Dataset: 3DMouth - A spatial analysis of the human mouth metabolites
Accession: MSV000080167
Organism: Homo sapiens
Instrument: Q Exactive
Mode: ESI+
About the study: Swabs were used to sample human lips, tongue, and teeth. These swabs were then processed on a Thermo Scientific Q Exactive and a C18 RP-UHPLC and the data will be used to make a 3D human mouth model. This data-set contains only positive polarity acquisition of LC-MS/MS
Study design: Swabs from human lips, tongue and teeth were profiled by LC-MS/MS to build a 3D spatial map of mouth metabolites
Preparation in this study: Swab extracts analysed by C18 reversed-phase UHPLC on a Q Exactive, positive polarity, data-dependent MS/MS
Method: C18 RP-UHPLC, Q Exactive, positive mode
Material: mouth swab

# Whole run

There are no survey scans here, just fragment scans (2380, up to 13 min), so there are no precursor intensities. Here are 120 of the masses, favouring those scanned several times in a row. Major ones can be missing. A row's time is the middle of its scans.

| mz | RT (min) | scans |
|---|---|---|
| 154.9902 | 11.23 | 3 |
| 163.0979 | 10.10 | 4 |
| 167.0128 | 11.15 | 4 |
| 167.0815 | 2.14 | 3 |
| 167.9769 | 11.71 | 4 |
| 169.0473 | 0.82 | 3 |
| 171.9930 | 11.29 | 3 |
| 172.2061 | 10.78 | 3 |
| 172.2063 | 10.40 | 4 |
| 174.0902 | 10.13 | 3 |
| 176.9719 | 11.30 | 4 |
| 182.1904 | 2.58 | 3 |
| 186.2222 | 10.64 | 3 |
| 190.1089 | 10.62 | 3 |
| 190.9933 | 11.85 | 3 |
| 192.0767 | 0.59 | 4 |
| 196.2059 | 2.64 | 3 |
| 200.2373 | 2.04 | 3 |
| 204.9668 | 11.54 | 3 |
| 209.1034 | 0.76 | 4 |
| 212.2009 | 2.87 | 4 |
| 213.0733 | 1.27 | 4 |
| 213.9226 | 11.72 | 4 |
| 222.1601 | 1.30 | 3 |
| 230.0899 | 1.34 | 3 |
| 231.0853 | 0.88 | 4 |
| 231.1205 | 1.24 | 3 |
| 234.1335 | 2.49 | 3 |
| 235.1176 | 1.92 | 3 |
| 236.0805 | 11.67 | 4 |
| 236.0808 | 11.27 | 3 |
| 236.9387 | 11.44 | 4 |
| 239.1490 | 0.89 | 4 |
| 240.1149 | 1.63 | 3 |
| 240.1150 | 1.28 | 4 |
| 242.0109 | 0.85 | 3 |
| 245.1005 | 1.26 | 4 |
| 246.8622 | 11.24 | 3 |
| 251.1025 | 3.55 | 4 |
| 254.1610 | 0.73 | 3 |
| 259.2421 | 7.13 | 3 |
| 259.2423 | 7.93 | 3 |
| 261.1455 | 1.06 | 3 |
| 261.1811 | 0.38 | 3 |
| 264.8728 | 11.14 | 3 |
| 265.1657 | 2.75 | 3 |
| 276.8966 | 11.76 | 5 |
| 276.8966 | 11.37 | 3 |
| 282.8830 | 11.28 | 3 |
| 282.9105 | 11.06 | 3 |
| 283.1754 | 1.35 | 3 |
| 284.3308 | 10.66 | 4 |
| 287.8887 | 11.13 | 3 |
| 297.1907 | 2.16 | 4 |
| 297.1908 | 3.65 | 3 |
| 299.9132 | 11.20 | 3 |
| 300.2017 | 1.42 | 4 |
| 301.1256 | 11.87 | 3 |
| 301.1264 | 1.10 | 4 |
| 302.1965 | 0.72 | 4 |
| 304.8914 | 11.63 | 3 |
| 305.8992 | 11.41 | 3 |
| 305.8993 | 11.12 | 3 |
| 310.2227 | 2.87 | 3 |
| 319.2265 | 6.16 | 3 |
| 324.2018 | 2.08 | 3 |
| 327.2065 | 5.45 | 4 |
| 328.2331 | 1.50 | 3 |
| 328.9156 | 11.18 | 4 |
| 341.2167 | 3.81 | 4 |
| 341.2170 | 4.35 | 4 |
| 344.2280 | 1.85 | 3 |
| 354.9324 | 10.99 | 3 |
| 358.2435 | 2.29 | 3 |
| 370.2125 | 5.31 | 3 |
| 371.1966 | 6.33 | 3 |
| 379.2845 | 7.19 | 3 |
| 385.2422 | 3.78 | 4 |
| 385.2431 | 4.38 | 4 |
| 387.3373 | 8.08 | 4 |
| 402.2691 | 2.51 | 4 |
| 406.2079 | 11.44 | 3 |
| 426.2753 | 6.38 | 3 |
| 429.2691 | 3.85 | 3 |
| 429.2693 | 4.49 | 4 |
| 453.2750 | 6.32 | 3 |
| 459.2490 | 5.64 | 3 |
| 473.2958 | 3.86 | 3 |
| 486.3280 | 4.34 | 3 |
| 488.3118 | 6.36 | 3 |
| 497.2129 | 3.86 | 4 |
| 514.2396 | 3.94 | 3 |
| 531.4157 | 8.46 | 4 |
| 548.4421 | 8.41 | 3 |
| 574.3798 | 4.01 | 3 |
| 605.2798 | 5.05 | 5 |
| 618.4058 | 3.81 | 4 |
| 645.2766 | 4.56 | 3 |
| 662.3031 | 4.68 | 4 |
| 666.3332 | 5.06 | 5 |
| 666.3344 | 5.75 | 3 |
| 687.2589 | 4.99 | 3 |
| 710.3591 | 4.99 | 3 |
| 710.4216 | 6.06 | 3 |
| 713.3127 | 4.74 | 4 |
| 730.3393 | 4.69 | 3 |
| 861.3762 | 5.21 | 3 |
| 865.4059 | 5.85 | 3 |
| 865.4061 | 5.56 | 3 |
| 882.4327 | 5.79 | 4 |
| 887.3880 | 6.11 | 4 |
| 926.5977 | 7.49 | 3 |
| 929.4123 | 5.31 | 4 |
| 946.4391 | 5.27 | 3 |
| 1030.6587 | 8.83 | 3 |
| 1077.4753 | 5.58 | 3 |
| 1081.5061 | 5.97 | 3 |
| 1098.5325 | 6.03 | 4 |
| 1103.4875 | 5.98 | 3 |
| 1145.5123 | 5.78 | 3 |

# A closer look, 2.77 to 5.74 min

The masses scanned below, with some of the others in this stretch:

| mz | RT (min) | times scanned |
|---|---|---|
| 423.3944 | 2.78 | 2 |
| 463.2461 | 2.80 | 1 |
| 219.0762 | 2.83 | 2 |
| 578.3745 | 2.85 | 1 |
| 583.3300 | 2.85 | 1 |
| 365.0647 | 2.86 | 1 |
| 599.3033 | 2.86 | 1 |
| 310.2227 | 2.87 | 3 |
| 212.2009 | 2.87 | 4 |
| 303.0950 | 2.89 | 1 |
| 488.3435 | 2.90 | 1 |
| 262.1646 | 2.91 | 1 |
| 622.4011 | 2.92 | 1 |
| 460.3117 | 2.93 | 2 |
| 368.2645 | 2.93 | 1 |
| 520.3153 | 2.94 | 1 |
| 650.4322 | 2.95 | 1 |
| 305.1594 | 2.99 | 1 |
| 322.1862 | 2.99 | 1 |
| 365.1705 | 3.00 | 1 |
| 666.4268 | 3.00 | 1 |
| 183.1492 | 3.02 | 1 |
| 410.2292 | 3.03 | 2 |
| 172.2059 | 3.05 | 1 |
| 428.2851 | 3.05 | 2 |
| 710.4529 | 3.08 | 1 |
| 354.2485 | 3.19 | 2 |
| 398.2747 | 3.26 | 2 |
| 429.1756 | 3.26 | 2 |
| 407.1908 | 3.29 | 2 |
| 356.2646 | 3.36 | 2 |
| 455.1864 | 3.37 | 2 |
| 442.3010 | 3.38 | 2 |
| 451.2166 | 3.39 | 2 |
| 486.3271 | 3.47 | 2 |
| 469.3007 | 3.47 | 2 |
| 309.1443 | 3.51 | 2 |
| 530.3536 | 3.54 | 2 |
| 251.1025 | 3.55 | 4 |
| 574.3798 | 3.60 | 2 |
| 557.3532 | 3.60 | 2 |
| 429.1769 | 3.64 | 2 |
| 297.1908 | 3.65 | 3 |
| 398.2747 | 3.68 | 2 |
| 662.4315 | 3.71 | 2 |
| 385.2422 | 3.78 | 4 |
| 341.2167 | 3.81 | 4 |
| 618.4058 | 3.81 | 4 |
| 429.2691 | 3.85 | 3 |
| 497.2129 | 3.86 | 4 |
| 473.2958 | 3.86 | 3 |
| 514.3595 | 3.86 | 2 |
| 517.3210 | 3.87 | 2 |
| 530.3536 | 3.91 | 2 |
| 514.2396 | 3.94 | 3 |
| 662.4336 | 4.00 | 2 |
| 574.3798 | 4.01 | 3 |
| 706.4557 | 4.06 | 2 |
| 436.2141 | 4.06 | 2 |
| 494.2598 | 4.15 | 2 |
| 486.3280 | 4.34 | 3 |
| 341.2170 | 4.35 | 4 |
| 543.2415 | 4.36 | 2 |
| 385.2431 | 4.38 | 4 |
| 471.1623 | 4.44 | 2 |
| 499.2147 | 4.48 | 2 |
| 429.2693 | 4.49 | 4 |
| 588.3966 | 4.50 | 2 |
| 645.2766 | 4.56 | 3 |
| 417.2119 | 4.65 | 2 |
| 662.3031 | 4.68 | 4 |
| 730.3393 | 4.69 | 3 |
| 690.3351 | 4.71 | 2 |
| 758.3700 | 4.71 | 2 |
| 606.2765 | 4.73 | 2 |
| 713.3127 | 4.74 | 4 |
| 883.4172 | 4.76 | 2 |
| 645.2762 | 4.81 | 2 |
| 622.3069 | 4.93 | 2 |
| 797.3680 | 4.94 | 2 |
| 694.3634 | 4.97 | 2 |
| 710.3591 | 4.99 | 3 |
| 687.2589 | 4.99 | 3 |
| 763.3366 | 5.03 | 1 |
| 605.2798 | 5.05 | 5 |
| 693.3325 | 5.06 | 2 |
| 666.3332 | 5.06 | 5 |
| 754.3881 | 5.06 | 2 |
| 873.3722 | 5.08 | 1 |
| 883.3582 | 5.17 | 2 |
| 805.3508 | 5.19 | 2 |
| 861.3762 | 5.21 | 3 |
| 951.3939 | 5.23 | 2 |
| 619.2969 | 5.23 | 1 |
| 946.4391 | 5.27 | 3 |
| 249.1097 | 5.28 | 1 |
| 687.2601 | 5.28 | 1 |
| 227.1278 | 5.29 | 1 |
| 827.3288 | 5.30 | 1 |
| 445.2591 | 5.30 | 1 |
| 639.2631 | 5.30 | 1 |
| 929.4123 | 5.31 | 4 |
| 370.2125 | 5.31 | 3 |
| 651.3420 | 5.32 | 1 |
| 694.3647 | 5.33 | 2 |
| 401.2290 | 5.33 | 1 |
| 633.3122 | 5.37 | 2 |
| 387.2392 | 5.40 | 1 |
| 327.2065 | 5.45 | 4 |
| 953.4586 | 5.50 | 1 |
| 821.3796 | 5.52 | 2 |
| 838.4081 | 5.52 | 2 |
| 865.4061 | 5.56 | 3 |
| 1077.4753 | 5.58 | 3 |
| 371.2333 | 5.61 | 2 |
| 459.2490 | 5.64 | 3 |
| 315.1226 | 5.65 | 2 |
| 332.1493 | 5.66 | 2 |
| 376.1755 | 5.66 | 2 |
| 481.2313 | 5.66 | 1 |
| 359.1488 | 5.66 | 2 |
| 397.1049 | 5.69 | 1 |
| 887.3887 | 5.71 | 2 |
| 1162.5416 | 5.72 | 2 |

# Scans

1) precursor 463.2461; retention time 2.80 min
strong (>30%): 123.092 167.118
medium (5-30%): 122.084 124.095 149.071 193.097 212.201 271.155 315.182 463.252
C25H31N6O3+; most likely C25H30N6O3 as [M+H]+. No structure assigned. Confidence 0.87.
Peaks: 271.155 = C15H19N4O+; 193.097 = C10H13N2O2+; 167.118 = C9H15N2O+; 149.071 = C8H9N2O+; 123.092 = C7H11N2+

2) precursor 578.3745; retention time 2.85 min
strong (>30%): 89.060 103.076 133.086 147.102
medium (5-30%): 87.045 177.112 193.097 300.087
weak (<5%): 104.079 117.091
Likely COCCOCCOCCOCCOCCOCCOCCOCCOCCOCCOCCOCCO (C25H52O13, [M+NH4]+). Confidence 0.70. Likely class: Organooxygen compounds.
Peaks: 177.112 = C8H17O4+; 147.102 = C7H15O3+; 117.091 = C6H13O2+; 103.076 = C5H11O2+; 89.060 = C4H9O2+; 87.045 = C4H7O2+
Ranked candidates for C25H52O13 [M+NH4]+: COCCOCCOCCOCCOCCOCCOCCOCCOCCOCCOCCOCCO, p=70%; not listed, p=30%

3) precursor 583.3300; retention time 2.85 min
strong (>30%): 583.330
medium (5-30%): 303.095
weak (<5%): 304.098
Appears at about the same time as scan 2, and the two masses fit one molecule, C25H52O13, as [M+NH4]+ there and [M+Na]+ here. [M+Na]+ of C25H52O13; best candidate, uncertain: COCCOCCOCCOCCOCCOCCOCCOCCOCCOCCOCCOCCO. Confidence 0.65. Likely class: Organooxygen compounds. Another ion of the same compound would help confirm this.
Peaks: 583.330 = precursor; 303.095 = C9H19O11+

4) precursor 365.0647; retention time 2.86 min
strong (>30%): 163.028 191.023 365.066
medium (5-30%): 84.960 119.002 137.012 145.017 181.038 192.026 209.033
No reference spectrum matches. Candidate ion formulas, none certain: C12H17N2O9S+, score 0.23.

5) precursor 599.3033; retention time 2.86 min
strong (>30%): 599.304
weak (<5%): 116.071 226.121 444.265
Elutes with scan 2, and the two masses fit one molecule, C25H52O13, as [M+NH4]+ there and [M+K]+ here. That would make the ion C25H52KO13+.

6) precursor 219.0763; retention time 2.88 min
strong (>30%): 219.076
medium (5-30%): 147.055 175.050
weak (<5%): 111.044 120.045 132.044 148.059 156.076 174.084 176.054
C11H11N2O3+; most likely C11H10N2O3 as [M+H]+. No structure assigned. Confidence 0.72.
Peaks: 219.076 = precursor; 175.050 = C9H7N2O2+; 147.055 = C8H7N2O+; 132.044 = C8H6NO+; 120.045 = C7H6NO+; 111.044 = C6H7O2+

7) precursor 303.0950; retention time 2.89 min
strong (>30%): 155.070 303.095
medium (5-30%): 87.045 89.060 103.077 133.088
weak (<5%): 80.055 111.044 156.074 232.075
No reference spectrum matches. Formula: undetermined. Low-mass fragments fit 89.060 C4H9O2+, 87.045 C4H7O2+.

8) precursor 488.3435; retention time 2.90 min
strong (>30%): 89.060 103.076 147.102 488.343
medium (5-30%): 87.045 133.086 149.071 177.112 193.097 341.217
Ion formula probably C22H50NO10+. Confidence 0.87. Likely class: Organooxygen compounds. A better scan would help confirm this.
Peaks: 488.343 = precursor; 341.217 = C15H33O8+; 177.112 = C8H17O4+; 147.102 = C7H15O3+; 103.076 = C5H11O2+; 89.060 = C4H9O2+; 87.045 = C4H7O2+

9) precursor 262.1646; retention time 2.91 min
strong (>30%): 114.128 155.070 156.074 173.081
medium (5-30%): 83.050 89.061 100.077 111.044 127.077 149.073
C12H24NO5+; most likely C12H23NO5 as [M+H]+. No structure assigned. A better scan would help confirm this. Confidence 0.81.
Peaks: 173.081 = C8H13O4+; 127.077 = C7H11O2+; 114.128 = C7H16N+; 111.044 = C6H7O2+; 100.077 = C5H10NO+; 89.061 = C4H9O2+; 83.050 = C5H7O+

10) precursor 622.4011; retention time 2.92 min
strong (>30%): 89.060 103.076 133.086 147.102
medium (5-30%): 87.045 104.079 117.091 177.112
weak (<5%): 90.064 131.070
[M+NH4]+ of C27H56O14; best candidate, uncertain: COCCOCCOCCOCCOCCOCCOCCOCCOCCOCCOCCOCCOCCO. Confidence 0.65. Likely class: Organooxygen compounds.
Peaks: 177.112 = C8H17O4+; 147.102 = C7H15O3+; 131.070 = C6H11O3+; 117.091 = C6H13O2+; 103.076 = C5H11O2+; 89.060 = C4H9O2+; 87.045 = C4H7O2+
Ranked candidates for C27H56O14 [M+NH4]+: COCCOCCOCCOCCOCCOCCOCCOCCOCCOCCOCCOCCOCCO, p=65%; not listed, p=35%

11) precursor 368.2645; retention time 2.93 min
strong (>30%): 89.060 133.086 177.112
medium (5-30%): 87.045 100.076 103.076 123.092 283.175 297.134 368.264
Ion formula probably C17H38NO7+. Another ion of the same compound would help confirm this. Confidence 0.89.
Peaks: 368.264 = precursor; 283.175 = C12H27O7+; 177.112 = C8H17O4+; 103.076 = C5H11O2+; 100.076 = C5H10NO+; 89.060 = C4H9O2+; 87.045 = C4H7O2+

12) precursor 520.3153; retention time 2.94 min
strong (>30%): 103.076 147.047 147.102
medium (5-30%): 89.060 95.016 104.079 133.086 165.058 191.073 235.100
Ion formula probably C22H50NO10S+. Confidence 0.85.
Peaks: 191.073 = C8H15O3S+; 165.058 = C6H13O3S+; 147.102 = C7H15O3+; 147.047 = C6H11O2S+; 103.076 = C5H11O2+; 95.016 = C2H7O2S+; 89.060 = C4H9O2+

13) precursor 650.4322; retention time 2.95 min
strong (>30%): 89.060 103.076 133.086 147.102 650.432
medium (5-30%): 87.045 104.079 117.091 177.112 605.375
C29H64NO14+; most likely C29H60O14 as [M+NH4]+. No structure assigned. Confidence 0.86. Likely class: Organooxygen compounds.
Peaks: 650.432 = precursor; 605.375 = C27H57O14+; 177.112 = C8H17O4+; 147.102 = C7H15O3+; 117.091 = C6H13O2+; 103.076 = C5H11O2+; 89.060 = C4H9O2+; 87.045 = C4H7O2+

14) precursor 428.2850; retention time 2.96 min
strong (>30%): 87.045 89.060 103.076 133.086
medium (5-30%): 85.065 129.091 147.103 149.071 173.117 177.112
C19H42NO9+; most likely C19H38O9 as [M+NH4]+. No structure assigned. Confidence 0.89.
Peaks: 177.112 = C8H17O4+; 173.117 = C9H17O3+; 147.103 = C7H15O3+; 129.091 = C7H13O2+; 103.076 = C5H11O2+; 89.060 = C4H9O2+; 87.045 = C4H7O2+; 85.065 = C5H9O+
Ranked candidates for C19H38O9 [M+NH4]+: C=CCOCCOCCOCCOCCOCCOCCOCCOCCO, p=21%; C=C(C)OCCOCCOCCOCCOCCOCCOCCOCCO, p=4%; not listed, p=75%

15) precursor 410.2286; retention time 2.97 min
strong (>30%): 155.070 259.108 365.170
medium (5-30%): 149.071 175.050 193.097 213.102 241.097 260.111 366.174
Ion formula probably C20H32N3O6+. Confidence 0.53.
Peaks: 365.170 = C18H25N2O6+; 213.102 = C13H13N2O+; 193.097 = C10H13N2O2+; 175.050 = C9H7N2O2+; 149.071 = C8H9N2O+

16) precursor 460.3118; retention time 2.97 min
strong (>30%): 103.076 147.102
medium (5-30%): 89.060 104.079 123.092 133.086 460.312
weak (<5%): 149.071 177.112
[M+NH4]+ of C20H42O10; best candidate, uncertain: COCCOCCOCCOCCOCCOCCOCCOCCOCCOC. Confidence 0.66. Likely class: Organooxygen compounds.
Peaks: 460.312 = precursor; 147.102 = C7H15O3+; 103.076 = C5H11O2+; 89.060 = C4H9O2+
Ranked candidates for C20H42O10 [M+NH4]+: COCCOCCOCCOCCOCCOCCOCCOCCOCCOC, p=66%; not listed, p=34%

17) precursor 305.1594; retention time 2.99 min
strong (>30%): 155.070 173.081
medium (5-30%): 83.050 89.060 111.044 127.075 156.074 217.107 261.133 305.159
C14H25O7+; most likely C14H24O7 as [M+H]+. No structure assigned. Confidence 0.87.
Peaks: 305.159 = precursor; 261.133 = C12H21O6+; 217.107 = C10H17O5+; 173.081 = C8H13O4+; 127.075 = C7H11O2+; 111.044 = C6H7O2+; 89.060 = C4H9O2+; 83.050 = C5H7O+
Ranked candidates: 1,4,7,10,13-pentaoxacyclononadecane-14,19-dione, O=C1CCCCC(=O)OCCOCCOCCOCCO1 as [M+H]+, p=37%; bis[2-(2-hydroxyethoxy)ethyl] hexanedioate, O=C(CCCCC(=O)OCCOCCO)OCCOCCO as [M+H-H2O]+, p=8%; not listed, p=55%

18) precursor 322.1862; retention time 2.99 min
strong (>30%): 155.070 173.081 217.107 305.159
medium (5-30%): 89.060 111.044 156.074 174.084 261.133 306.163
Appears at about the same time as scan 17, and together they fit one molecule, C14H24O7, as [M+H]+ there and [M+NH4]+ here. [M+NH4]+ of C14H24O7; best candidate, uncertain: 1,4,7,10,13-pentaoxacyclononadecane-14,19-dione, O=C1CCCCC(=O)OCCOCCOCCOCCO1. Confidence 0.52.
Peaks: 305.159 = C14H25O7+; 261.133 = C12H21O6+; 217.107 = C10H17O5+; 173.081 = C8H13O4+; 111.044 = C6H7O2+; 89.060 = C4H9O2+
Ranked candidates for C14H24O7 [M+NH4]+: 1,4,7,10,13-pentaoxacyclononadecane-14,19-dione, O=C1CCCCC(=O)OCCOCCOCCOCCO1, p=52%; not listed, p=48%

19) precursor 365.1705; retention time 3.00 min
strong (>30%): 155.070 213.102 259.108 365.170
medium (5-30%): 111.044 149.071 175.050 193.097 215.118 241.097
C18H25N2O6+; most likely C18H24N2O6 as [M+H]+. No structure assigned. Confidence 0.89.
Peaks: 365.170 = precursor; 259.108 = C14H15N2O3+; 215.118 = C13H15N2O+; 213.102 = C13H13N2O+; 193.097 = C10H13N2O2+; 175.050 = C9H7N2O2+; 149.071 = C8H9N2O+; 111.044 = C6H7O2+

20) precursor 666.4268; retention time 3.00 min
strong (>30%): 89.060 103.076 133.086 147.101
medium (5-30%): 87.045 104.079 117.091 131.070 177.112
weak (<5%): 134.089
Likely COCCOCCOCCOCCOCCOCCOCCOCCOCCOCCOCCOCCOCCOCCO (C29H60O15, [M+NH4]+). Confidence 0.72. Likely class: Organooxygen compounds.
Peaks: 177.112 = C8H17O4+; 147.101 = C7H15O3+; 131.070 = C6H11O3+; 117.091 = C6H13O2+; 103.076 = C5H11O2+; 89.060 = C4H9O2+; 87.045 = C4H7O2+
Ranked candidates for C29H60O15 [M+NH4]+: COCCOCCOCCOCCOCCOCCOCCOCCOCCOCCOCCOCCOCCOCCO, p=72%; not listed, p=28%

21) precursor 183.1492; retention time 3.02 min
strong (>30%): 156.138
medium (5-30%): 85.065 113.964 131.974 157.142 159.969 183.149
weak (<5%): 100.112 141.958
C10H19N2O+; most likely C10H18N2O as [M+H]+. No structure assigned. A better scan would help confirm this. Confidence 0.89.
Peaks: 183.149 = precursor; 156.138 = C9H18NO+; 85.065 = C5H9O+

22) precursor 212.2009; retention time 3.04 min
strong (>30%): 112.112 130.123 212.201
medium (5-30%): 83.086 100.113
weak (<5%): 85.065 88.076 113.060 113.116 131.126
C13H26NO+; most likely C13H25NO as [M+H]+. No structure assigned. Confidence 0.73.
Peaks: 212.201 = precursor; 130.123 = C7H16NO+; 112.112 = C7H14N+; 100.113 = C6H14N+; 88.076 = C4H10NO+; 85.065 = C5H9O+; 83.086 = C6H11+

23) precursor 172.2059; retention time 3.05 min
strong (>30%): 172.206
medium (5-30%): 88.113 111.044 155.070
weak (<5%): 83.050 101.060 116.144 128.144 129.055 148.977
Ion formula probably C11H26N+. The call may need more than this one scan.

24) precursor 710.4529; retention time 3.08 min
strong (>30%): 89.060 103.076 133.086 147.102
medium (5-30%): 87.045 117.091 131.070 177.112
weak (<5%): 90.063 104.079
[M+NH4]+ of C31H64O16; best candidate, uncertain: COCCOCCOCCOCCOCCOCCOCCOCCOCCOCCOCCOCCOCCOCCOCCO. Confidence 0.62.
Peaks: 177.112 = C8H17O4+; 147.102 = C7H15O3+; 131.070 = C6H11O3+; 117.091 = C6H13O2+; 103.076 = C5H11O2+; 89.060 = C4H9O2+; 87.045 = C4H7O2+
Ranked candidates for C31H64O16 [M+NH4]+: COCCOCCOCCOCCOCCOCCOCCOCCOCCOCCOCCOCCOCCOCCOCCO, p=62%; not listed, p=38%

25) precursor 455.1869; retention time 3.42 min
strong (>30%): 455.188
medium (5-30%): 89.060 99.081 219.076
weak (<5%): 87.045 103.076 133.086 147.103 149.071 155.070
[2M+Na]+ of C10H16O5; best candidate, uncertain: Lactone G (AA-DEG), O=C1CCCCC(=O)OCCOCCO1. Another ion of the same compound would help confirm this. Confidence 0.58.
Peaks: 455.188 = precursor; 147.103 = C7H15O3+; 103.076 = C5H11O2+; 99.081 = C6H11O+; 89.060 = C4H9O2+; 87.045 = C4H7O2+

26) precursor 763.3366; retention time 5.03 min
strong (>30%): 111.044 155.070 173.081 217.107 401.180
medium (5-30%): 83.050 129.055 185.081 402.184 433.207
Ion formula probably C33H56NaO18+. Another ion of the same compound would help confirm this. Confidence 0.68.
Peaks: 173.081 = C8H13O4+; 129.055 = C6H9O3+; 111.044 = C6H7O2+; 83.050 = C5H7O+

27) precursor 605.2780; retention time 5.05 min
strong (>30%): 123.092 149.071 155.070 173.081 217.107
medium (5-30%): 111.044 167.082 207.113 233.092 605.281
Ion formula probably C28H45O14+. A better scan would help confirm this. Confidence 0.73.
Peaks: 605.281 = precursor; 217.107 = C10H17O5+; 173.081 = C8H13O4+; 111.044 = C6H7O2+

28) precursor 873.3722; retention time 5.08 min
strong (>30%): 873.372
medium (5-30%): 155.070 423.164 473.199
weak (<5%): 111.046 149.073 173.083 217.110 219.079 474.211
Ion formula probably C39H62NaO20+. Another ion of the same compound would help confirm this. Confidence 0.81.
Peaks: 873.372 = precursor; 217.110 = C10H17O5+; 111.046 = C6H7O2+

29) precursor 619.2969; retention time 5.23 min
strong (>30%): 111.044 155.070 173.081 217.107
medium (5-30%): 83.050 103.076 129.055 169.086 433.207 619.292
Ion formula probably C29H47O14+. Another ion of the same compound would help confirm this. Confidence 0.70.
Peaks: 619.292 = precursor; 433.207 = C20H33O10+; 217.107 = C10H17O5+; 173.081 = C8H13O4+; 169.086 = C9H13O3+; 129.055 = C6H9O3+; 111.044 = C6H7O2+; 103.076 = C5H11O2+; 83.050 = C5H7O+

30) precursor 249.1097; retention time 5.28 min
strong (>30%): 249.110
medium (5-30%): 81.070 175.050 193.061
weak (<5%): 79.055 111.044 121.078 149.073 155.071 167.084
C12H18NaO4+; most likely C12H18O4 as [M+Na]+. No structure assigned. Confidence 0.89.
Peaks: 249.110 = precursor; 111.044 = C6H7O2+; 81.070 = C6H9+; 79.055 = C6H7+

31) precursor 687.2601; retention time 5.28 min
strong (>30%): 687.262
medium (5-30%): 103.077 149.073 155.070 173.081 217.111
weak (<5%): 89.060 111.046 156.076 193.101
C30H48KO15+; most likely C30H48O15 as [M+K]+. No structure assigned. Confidence 0.81. Likely class: Carboxylic acids and derivatives. Another ion of the same compound would help confirm this.
Peaks: 687.262 = precursor; 173.081 = C8H13O4+; 149.073 = C8H14K+; 111.046 = C6H7O2+; 103.077 = C5H11O2+; 89.060 = C4H9O2+

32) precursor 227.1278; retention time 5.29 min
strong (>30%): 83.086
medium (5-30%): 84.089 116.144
Appears at about the same time as scan 30, and together they fit one molecule, C12H18O4, as [M+Na]+ there and [M+H]+ here. [M+H]+ of C12H18O4; best candidate, uncertain: 1,6-Bis(acryloyloxy)hexane, C=CC(=O)OCCCCCCOC(=O)C=C. Confidence 0.62.
Peaks: 83.086 = C6H11+
Ranked candidates for C12H18O4 [M+H]+: 1,6-Bis(acryloyloxy)hexane, C=CC(=O)OCCCCCCOC(=O)C=C, p=62%; not listed, p=38%

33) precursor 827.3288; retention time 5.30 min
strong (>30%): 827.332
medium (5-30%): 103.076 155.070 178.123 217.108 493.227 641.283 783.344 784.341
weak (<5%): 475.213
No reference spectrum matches. Formula: undetermined. Precursor loses CO2 to 783.344.

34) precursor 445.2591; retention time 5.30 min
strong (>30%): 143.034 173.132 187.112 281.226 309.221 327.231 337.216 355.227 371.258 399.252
Ion formula probably C26H37O6+. Confidence 0.80.
Peaks: 399.252 = C25H35O4+; 371.258 = C24H35O3+; 355.227 = C23H31O3+; 337.216 = C23H29O2+; 327.231 = C22H31O2+; 309.221 = C22H29O+; 281.226 = C21H29+; 187.112 = C13H15O+; 173.132 = C13H17+; 143.034 = C6H7O4+

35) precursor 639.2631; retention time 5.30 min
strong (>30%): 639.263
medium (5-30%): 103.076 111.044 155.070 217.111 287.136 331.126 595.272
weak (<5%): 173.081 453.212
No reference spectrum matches. Formula: undetermined. Precursor loses CO2 to 595.272.

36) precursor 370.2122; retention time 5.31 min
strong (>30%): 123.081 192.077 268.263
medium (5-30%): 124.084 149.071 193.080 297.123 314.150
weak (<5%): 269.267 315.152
C21H28N3O3+; most likely C21H27N3O3 as [M+H]+. No structure assigned. Confidence 0.87.
Peaks: 314.150 = C17H20N3O3+; 297.123 = C17H17N2O3+; 192.077 = C9H10N3O2+; 149.071 = C8H9N2O+; 123.081 = C8H11O+

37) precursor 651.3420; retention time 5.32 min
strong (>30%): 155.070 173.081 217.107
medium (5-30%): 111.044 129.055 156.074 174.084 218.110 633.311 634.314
C30H52NO14+; most likely C30H48O14 as [M+NH4]+. No structure assigned. The selected precursor is its M+1 isotope peak. Confidence 0.76.

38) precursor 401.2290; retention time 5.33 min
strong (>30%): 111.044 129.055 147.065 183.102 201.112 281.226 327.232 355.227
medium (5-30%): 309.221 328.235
Ion formula probably C24H33O5+. A better scan would help confirm this. Confidence 0.87.
Peaks: 355.227 = C23H31O3+; 327.232 = C22H31O2+; 309.221 = C22H29O+; 281.226 = C21H29+; 201.112 = C10H17O4+; 183.102 = C10H15O3+; 147.065 = C6H11O4+; 129.055 = C6H9O3+; 111.044 = C6H7O2+
Ranked candidates: CC(C)C1=CC23CCC4C(C)(C(=O)O)CCCC4(C)C2CC1C1C(=O)OC(=O)C13 as [M+H]+, p=8%; CC(C)C1=CC23CCC4C(C)(C(=O)O)CCCC4(C)C2CC1C(C(=O)O)C3C(=O)O as [M+H-H2O]+, p=8%; not listed, p=84%

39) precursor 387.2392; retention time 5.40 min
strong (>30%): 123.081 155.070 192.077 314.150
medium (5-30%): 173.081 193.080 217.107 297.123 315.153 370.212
Ion formula probably C21H31N4O3+. Confidence 0.75.
Peaks: 370.212 = C21H28N3O3+; 314.150 = C17H20N3O3+; 217.107 = C11H13N4O+; 192.077 = C9H10N3O2+; 173.081 = C9H9N4+; 123.081 = C8H11O+

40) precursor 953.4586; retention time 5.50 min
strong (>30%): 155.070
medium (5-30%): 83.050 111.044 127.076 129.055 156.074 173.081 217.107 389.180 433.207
C44H73O22+; most likely C22H36O11 as [2M+H]+. No structure assigned. Another ion of the same compound would help confirm this. Confidence 0.70.
Peaks: 389.180 = C18H29O9+; 217.107 = C10H17O5+; 173.081 = C8H13O4+; 129.055 = C6H9O3+; 127.076 = C7H11O2+; 111.044 = C6H7O2+; 83.050 = C5H7O+

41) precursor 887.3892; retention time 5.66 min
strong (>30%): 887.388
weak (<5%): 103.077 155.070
C40H64NaO20+; most likely C40H64O20 as [M+Na]+. No structure assigned. Another ion of the same compound would help confirm this. Confidence 0.85.
Peaks: 887.388 = precursor; 103.077 = C5H11O2+

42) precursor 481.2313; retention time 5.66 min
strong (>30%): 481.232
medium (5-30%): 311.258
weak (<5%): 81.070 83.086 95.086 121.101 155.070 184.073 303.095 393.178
The ion is C25H34N2NaO6+. Another ion of the same compound would help confirm this.

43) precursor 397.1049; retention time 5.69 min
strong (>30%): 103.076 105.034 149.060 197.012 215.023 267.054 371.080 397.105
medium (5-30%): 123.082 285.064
Ion formula probably C20H22KO6+. Much of the strong signal is not assigned to this ion.

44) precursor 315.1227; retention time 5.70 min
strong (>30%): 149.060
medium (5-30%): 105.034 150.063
Likely Diethylene glycol dibenzoate, O=C(OCCOCCOC(=O)c1ccccc1)c1ccccc1 (C18H18O5, [M+H]+). Confidence 0.84.
Peaks: 149.060 = C9H9O2+; 105.034 = C7H5O+ benzoyl
Ranked candidates for C18H18O5 [M+H]+: Diethylene glycol dibenzoate, O=C(OCCOCCOC(=O)c1ccccc1)c1ccccc1, p=84%; not listed, p=16%

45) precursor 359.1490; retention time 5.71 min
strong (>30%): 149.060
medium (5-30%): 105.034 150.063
Likely Triethylene glycol dibenzoate, O=C(OCCOCCOCCOC(=O)c1ccccc1)c1ccccc1 (C20H22O6, [M+H]+). Confidence 0.89.
Peaks: 149.060 = C9H9O2+; 105.034 = C7H5O+ benzoyl
Ranked candidates for C20H22O6 [M+H]+: Triethylene glycol dibenzoate, O=C(OCCOCCOCCOC(=O)c1ccccc1)c1ccccc1, p=89%; not listed, p=11%

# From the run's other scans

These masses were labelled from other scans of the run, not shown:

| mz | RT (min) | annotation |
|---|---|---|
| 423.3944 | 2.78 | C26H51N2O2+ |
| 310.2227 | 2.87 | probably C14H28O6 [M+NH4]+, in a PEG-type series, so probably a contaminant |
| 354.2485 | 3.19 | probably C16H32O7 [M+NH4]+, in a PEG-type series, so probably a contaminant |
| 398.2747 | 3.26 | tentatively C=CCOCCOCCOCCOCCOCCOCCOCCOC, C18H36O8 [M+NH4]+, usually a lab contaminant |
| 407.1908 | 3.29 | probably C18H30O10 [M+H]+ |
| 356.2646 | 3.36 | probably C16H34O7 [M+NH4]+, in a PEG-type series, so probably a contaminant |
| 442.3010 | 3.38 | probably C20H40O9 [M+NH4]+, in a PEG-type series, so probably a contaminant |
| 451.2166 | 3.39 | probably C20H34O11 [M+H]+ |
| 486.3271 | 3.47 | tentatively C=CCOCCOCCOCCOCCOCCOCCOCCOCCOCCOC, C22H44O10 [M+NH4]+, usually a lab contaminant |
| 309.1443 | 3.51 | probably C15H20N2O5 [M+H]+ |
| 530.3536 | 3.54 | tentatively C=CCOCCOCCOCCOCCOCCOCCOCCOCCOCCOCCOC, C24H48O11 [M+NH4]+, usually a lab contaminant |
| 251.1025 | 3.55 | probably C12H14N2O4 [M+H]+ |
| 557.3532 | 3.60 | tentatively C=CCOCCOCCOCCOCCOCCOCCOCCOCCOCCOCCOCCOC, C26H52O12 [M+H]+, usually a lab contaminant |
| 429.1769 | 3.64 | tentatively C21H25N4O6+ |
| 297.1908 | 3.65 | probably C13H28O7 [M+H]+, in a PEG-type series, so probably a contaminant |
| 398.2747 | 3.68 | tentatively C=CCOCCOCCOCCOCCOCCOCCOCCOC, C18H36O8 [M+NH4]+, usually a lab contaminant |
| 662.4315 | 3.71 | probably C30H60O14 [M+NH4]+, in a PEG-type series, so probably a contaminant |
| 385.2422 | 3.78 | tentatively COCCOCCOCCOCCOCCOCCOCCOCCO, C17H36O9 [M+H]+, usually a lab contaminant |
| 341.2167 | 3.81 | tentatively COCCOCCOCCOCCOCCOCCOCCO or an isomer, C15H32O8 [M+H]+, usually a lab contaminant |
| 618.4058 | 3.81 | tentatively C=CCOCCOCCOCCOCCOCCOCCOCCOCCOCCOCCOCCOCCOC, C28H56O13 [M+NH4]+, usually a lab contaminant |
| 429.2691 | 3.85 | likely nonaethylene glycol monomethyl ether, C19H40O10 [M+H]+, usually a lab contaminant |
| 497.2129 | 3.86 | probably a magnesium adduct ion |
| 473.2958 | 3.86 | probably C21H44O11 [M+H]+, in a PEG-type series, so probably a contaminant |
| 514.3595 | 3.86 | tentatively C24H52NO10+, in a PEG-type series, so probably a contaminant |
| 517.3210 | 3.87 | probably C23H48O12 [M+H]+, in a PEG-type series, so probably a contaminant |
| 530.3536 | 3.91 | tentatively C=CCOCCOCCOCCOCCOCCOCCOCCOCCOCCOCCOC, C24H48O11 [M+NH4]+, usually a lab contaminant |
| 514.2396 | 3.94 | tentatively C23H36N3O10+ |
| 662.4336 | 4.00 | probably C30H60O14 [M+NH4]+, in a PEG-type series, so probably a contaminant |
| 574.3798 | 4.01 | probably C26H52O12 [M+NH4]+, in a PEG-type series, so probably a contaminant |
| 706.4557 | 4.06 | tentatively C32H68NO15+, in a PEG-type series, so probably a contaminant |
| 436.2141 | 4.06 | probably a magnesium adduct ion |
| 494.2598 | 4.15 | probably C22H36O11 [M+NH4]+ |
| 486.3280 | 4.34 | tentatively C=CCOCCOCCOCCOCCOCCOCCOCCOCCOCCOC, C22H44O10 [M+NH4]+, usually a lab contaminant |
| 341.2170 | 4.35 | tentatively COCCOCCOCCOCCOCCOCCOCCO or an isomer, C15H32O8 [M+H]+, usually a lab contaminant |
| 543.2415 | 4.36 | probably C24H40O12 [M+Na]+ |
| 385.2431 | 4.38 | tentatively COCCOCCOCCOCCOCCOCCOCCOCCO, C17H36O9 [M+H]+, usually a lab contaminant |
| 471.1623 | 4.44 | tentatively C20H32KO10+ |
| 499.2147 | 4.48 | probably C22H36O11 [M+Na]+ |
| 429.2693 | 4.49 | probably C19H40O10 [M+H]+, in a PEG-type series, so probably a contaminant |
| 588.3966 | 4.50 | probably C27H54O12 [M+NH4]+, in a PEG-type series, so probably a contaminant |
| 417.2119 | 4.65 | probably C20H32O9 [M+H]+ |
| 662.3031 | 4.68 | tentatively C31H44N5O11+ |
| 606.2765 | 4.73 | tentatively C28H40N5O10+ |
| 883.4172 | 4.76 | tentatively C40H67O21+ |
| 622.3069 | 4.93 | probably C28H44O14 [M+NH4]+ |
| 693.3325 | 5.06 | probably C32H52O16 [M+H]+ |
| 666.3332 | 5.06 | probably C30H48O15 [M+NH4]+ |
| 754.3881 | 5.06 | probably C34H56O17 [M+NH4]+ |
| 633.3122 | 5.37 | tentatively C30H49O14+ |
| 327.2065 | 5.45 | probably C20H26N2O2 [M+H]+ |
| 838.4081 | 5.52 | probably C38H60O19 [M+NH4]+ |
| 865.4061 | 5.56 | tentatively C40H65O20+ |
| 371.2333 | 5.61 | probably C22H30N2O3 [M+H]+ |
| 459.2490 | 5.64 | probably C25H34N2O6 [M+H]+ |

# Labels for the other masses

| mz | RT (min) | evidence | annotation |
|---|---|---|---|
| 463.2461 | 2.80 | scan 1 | probably C25H30N6O3 [M+H]+ |
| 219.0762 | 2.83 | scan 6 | probably C11H10N2O3 [M+H]+ |
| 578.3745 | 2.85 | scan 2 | likely COCCOCCOCCOCCOCCOCCOCCOCCOCCOCCOCCOCCO, C25H52O13 [M+NH4]+, usually a lab contaminant |
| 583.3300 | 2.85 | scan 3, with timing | probably [M+Na]+ of the molecule that gives 578.3745 (likely COCCOCCOCCOCCOCCOCCOCCOCCOCCOCCOCCOCCO), usually a lab contaminant |
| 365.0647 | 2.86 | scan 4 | unknown |
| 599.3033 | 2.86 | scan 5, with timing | probably [M+K]+ of the molecule that gives 578.3745 (likely COCCOCCOCCOCCOCCOCCOCCOCCOCCOCCOCCOCCO), usually a lab contaminant |
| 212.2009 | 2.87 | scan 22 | probably C13H25NO [M+H]+ |
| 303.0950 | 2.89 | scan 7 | unknown |
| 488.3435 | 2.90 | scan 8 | tentatively C22H50NO10+, in a PEG-type series, so probably a contaminant |
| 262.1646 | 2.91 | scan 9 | probably C12H23NO5 [M+H]+ |
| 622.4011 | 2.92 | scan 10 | tentatively COCCOCCOCCOCCOCCOCCOCCOCCOCCOCCOCCOCCOCCO, C27H56O14 [M+NH4]+, usually a lab contaminant |
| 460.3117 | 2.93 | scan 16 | tentatively COCCOCCOCCOCCOCCOCCOCCOCCOCCOC, C20H42O10 [M+NH4]+, usually a lab contaminant |
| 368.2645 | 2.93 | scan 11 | tentatively C17H38NO7+ |
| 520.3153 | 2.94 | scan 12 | tentatively C22H50NO10S+ |
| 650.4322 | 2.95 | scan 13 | probably C29H60O14 [M+NH4]+ |
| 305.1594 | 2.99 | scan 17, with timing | probably [M+H]+ of the molecule that gives 322.1862 (C14H24O7), usually a lab contaminant |
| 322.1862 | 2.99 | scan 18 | tentatively 1,4,7,10,13-pentaoxacyclononadecane-14,19-dione, C14H24O7 [M+NH4]+, usually a lab contaminant |
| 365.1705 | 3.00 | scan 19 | probably C18H24N2O6 [M+H]+ |
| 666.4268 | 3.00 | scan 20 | likely COCCOCCOCCOCCOCCOCCOCCOCCOCCOCCOCCOCCOCCOCCO, C29H60O15 [M+NH4]+, usually a lab contaminant |
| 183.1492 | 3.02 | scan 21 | probably C10H18N2O [M+H]+ |
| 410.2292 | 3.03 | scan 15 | tentatively C20H32N3O6+ |
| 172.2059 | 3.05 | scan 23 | tentatively C11H26N+ |
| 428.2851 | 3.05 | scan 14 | probably C19H38O9 [M+NH4]+, in a PEG-type series, so probably a contaminant |
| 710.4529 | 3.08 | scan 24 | tentatively COCCOCCOCCOCCOCCOCCOCCOCCOCCOCCOCCOCCOCCOCCOCCO, C31H64O16 [M+NH4]+, usually a lab contaminant |
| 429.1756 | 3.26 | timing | probably [M+Na]+ of the molecule that gives 407.1908 (C18H30O10) |
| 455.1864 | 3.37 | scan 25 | tentatively Lactone G (AA-DEG), C10H16O5 [2M+Na]+, usually a lab contaminant |
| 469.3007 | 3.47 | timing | probably [M+H]+ of the molecule that gives 486.3271 (tentatively C=CCOCCOCCOCCOCCOCCOCCOCCOCCOCCOC), usually a lab contaminant |
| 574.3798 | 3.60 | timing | probably [M+NH4]+ of the molecule that gives 557.3532 (tentatively C=CCOCCOCCOCCOCCOCCOCCOCCOCCOCCOCCOCCOC), usually a lab contaminant |
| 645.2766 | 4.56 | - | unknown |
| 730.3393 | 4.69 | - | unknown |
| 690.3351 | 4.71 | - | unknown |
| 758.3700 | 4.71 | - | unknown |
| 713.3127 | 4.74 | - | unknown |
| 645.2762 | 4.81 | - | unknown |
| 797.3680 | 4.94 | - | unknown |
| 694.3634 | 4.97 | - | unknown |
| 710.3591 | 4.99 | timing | probably [M+NH4]+ of the molecule that gives 693.3325 (C32H52O16) |
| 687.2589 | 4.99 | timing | probably [M+K]+ of the molecule that gives 666.3332 (C30H48O15) |
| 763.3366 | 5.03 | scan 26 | tentatively C33H56NaO18+ |
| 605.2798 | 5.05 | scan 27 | tentatively C28H45O14+ |
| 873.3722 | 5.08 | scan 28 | tentatively C39H62NaO20+ |
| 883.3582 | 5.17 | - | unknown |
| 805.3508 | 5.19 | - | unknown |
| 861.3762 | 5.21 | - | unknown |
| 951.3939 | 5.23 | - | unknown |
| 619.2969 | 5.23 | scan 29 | tentatively C29H47O14+ |
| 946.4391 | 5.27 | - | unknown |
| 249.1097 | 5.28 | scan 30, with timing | probably [M+Na]+ of the molecule that gives 227.1278 (tentatively 1,6-Bis(acryloyloxy)hexane), usually a lab contaminant |
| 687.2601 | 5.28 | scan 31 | probably C30H48O15 [M+K]+ |
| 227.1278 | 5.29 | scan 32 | tentatively 1,6-Bis(acryloyloxy)hexane, C12H18O4 [M+H]+, usually a lab contaminant |
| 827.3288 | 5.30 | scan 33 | unknown |
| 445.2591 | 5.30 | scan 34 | tentatively C26H37O6+ |
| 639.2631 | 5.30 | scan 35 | unknown |
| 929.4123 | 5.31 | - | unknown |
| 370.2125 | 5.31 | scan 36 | probably C21H27N3O3 [M+H]+ |
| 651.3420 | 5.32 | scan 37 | perhaps an isotope peak of C30H52NO14+ |
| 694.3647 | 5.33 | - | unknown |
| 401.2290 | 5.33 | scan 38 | tentatively C24H33O5+ |
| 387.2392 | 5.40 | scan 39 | tentatively C21H31N4O3+ |
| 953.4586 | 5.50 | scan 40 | probably C22H36O11 [2M+H]+ |
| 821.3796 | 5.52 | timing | probably [M+H]+ of the molecule that gives 838.4081 (C38H60O19) |
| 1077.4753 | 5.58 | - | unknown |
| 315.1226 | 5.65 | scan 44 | likely Diethylene glycol dibenzoate, C18H18O5 [M+H]+, usually a lab contaminant |
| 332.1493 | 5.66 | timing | probably [M+NH4]+ of the molecule that gives 315.1226 (likely Diethylene glycol dibenzoate), usually a lab contaminant |
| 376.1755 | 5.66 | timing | probably [M+NH4]+ of the molecule that gives 359.1488 (likely Triethylene glycol dibenzoate), usually a lab contaminant |
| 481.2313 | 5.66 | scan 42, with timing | probably [M+Na]+ of the molecule that gives 459.2490 (C25H34N2O6) |
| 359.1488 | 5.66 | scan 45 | likely Triethylene glycol dibenzoate, C20H22O6 [M+H]+, usually a lab contaminant |
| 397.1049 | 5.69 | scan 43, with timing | probably [M+K]+ of the molecule that gives 359.1488 (likely Triethylene glycol dibenzoate), usually a lab contaminant |
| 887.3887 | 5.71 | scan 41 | probably C40H64O20 [M+Na]+ |
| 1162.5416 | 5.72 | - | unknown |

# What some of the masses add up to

- At 2.85 min, 3 masses probably come from one molecule, likely COCCOCCOCCOCCOCCOCCOCCOCCOCCOCCOCCOCCO (C25H52O13), usually a lab contaminant: 578.3745 [M+NH4]+, 583.3300 [M+Na]+ and 599.3033 [M+K]+.
- At 2.99 min, 2 masses probably come from one molecule, tentatively 1,4,7,10,13-pentaoxacyclononadecane-14,19-dione (C14H24O7), usually a lab contaminant: 322.1862 [M+NH4]+ and 305.1594 [M+H]+.
- At 3.29 min, 2 masses probably come from one molecule, C18H30O10: 407.1908 [M+H]+ and 429.1756 [M+Na]+.
- At 3.47 min, 2 masses probably come from one molecule, tentatively C=CCOCCOCCOCCOCCOCCOCCOCCOCCOCCOC (C22H44O10), usually a lab contaminant: 486.3271 [M+NH4]+ and 469.3007 [M+H]+.
- At 3.60 min, 2 masses probably come from one molecule, tentatively C=CCOCCOCCOCCOCCOCCOCCOCCOCCOCCOCCOCCOC (C26H52O12), usually a lab contaminant: 557.3532 [M+H]+ and 574.3798 [M+NH4]+.
- At 5.06 min, 2 masses probably come from one molecule, C32H52O16: 693.3325 [M+H]+ and 710.3591 [M+NH4]+.
- At 5.06 min, 2 masses probably come from one molecule, C30H48O15: 666.3332 [M+NH4]+ and 687.2589 [M+K]+.
- At 5.29 min, 2 masses probably come from one molecule, tentatively 1,6-Bis(acryloyloxy)hexane (C12H18O4), usually a lab contaminant: 227.1278 [M+H]+ and 249.1097 [M+Na]+.
- At 5.52 min, 2 masses probably come from one molecule, C38H60O19: 838.4081 [M+NH4]+ and 821.3796 [M+H]+.
- At 5.64 min, 2 masses probably come from one molecule, C25H34N2O6: 459.2490 [M+H]+ and 481.2313 [M+Na]+.
- At 5.65 min, 2 masses probably come from one molecule, likely Diethylene glycol dibenzoate (C18H18O5), usually a lab contaminant: 315.1226 [M+H]+ and 332.1493 [M+NH4]+.
- At 5.66 min, 3 masses probably come from one molecule, likely Triethylene glycol dibenzoate (C20H22O6), usually a lab contaminant: 359.1488 [M+H]+, 376.1755 [M+NH4]+ and 397.1049 [M+K]+.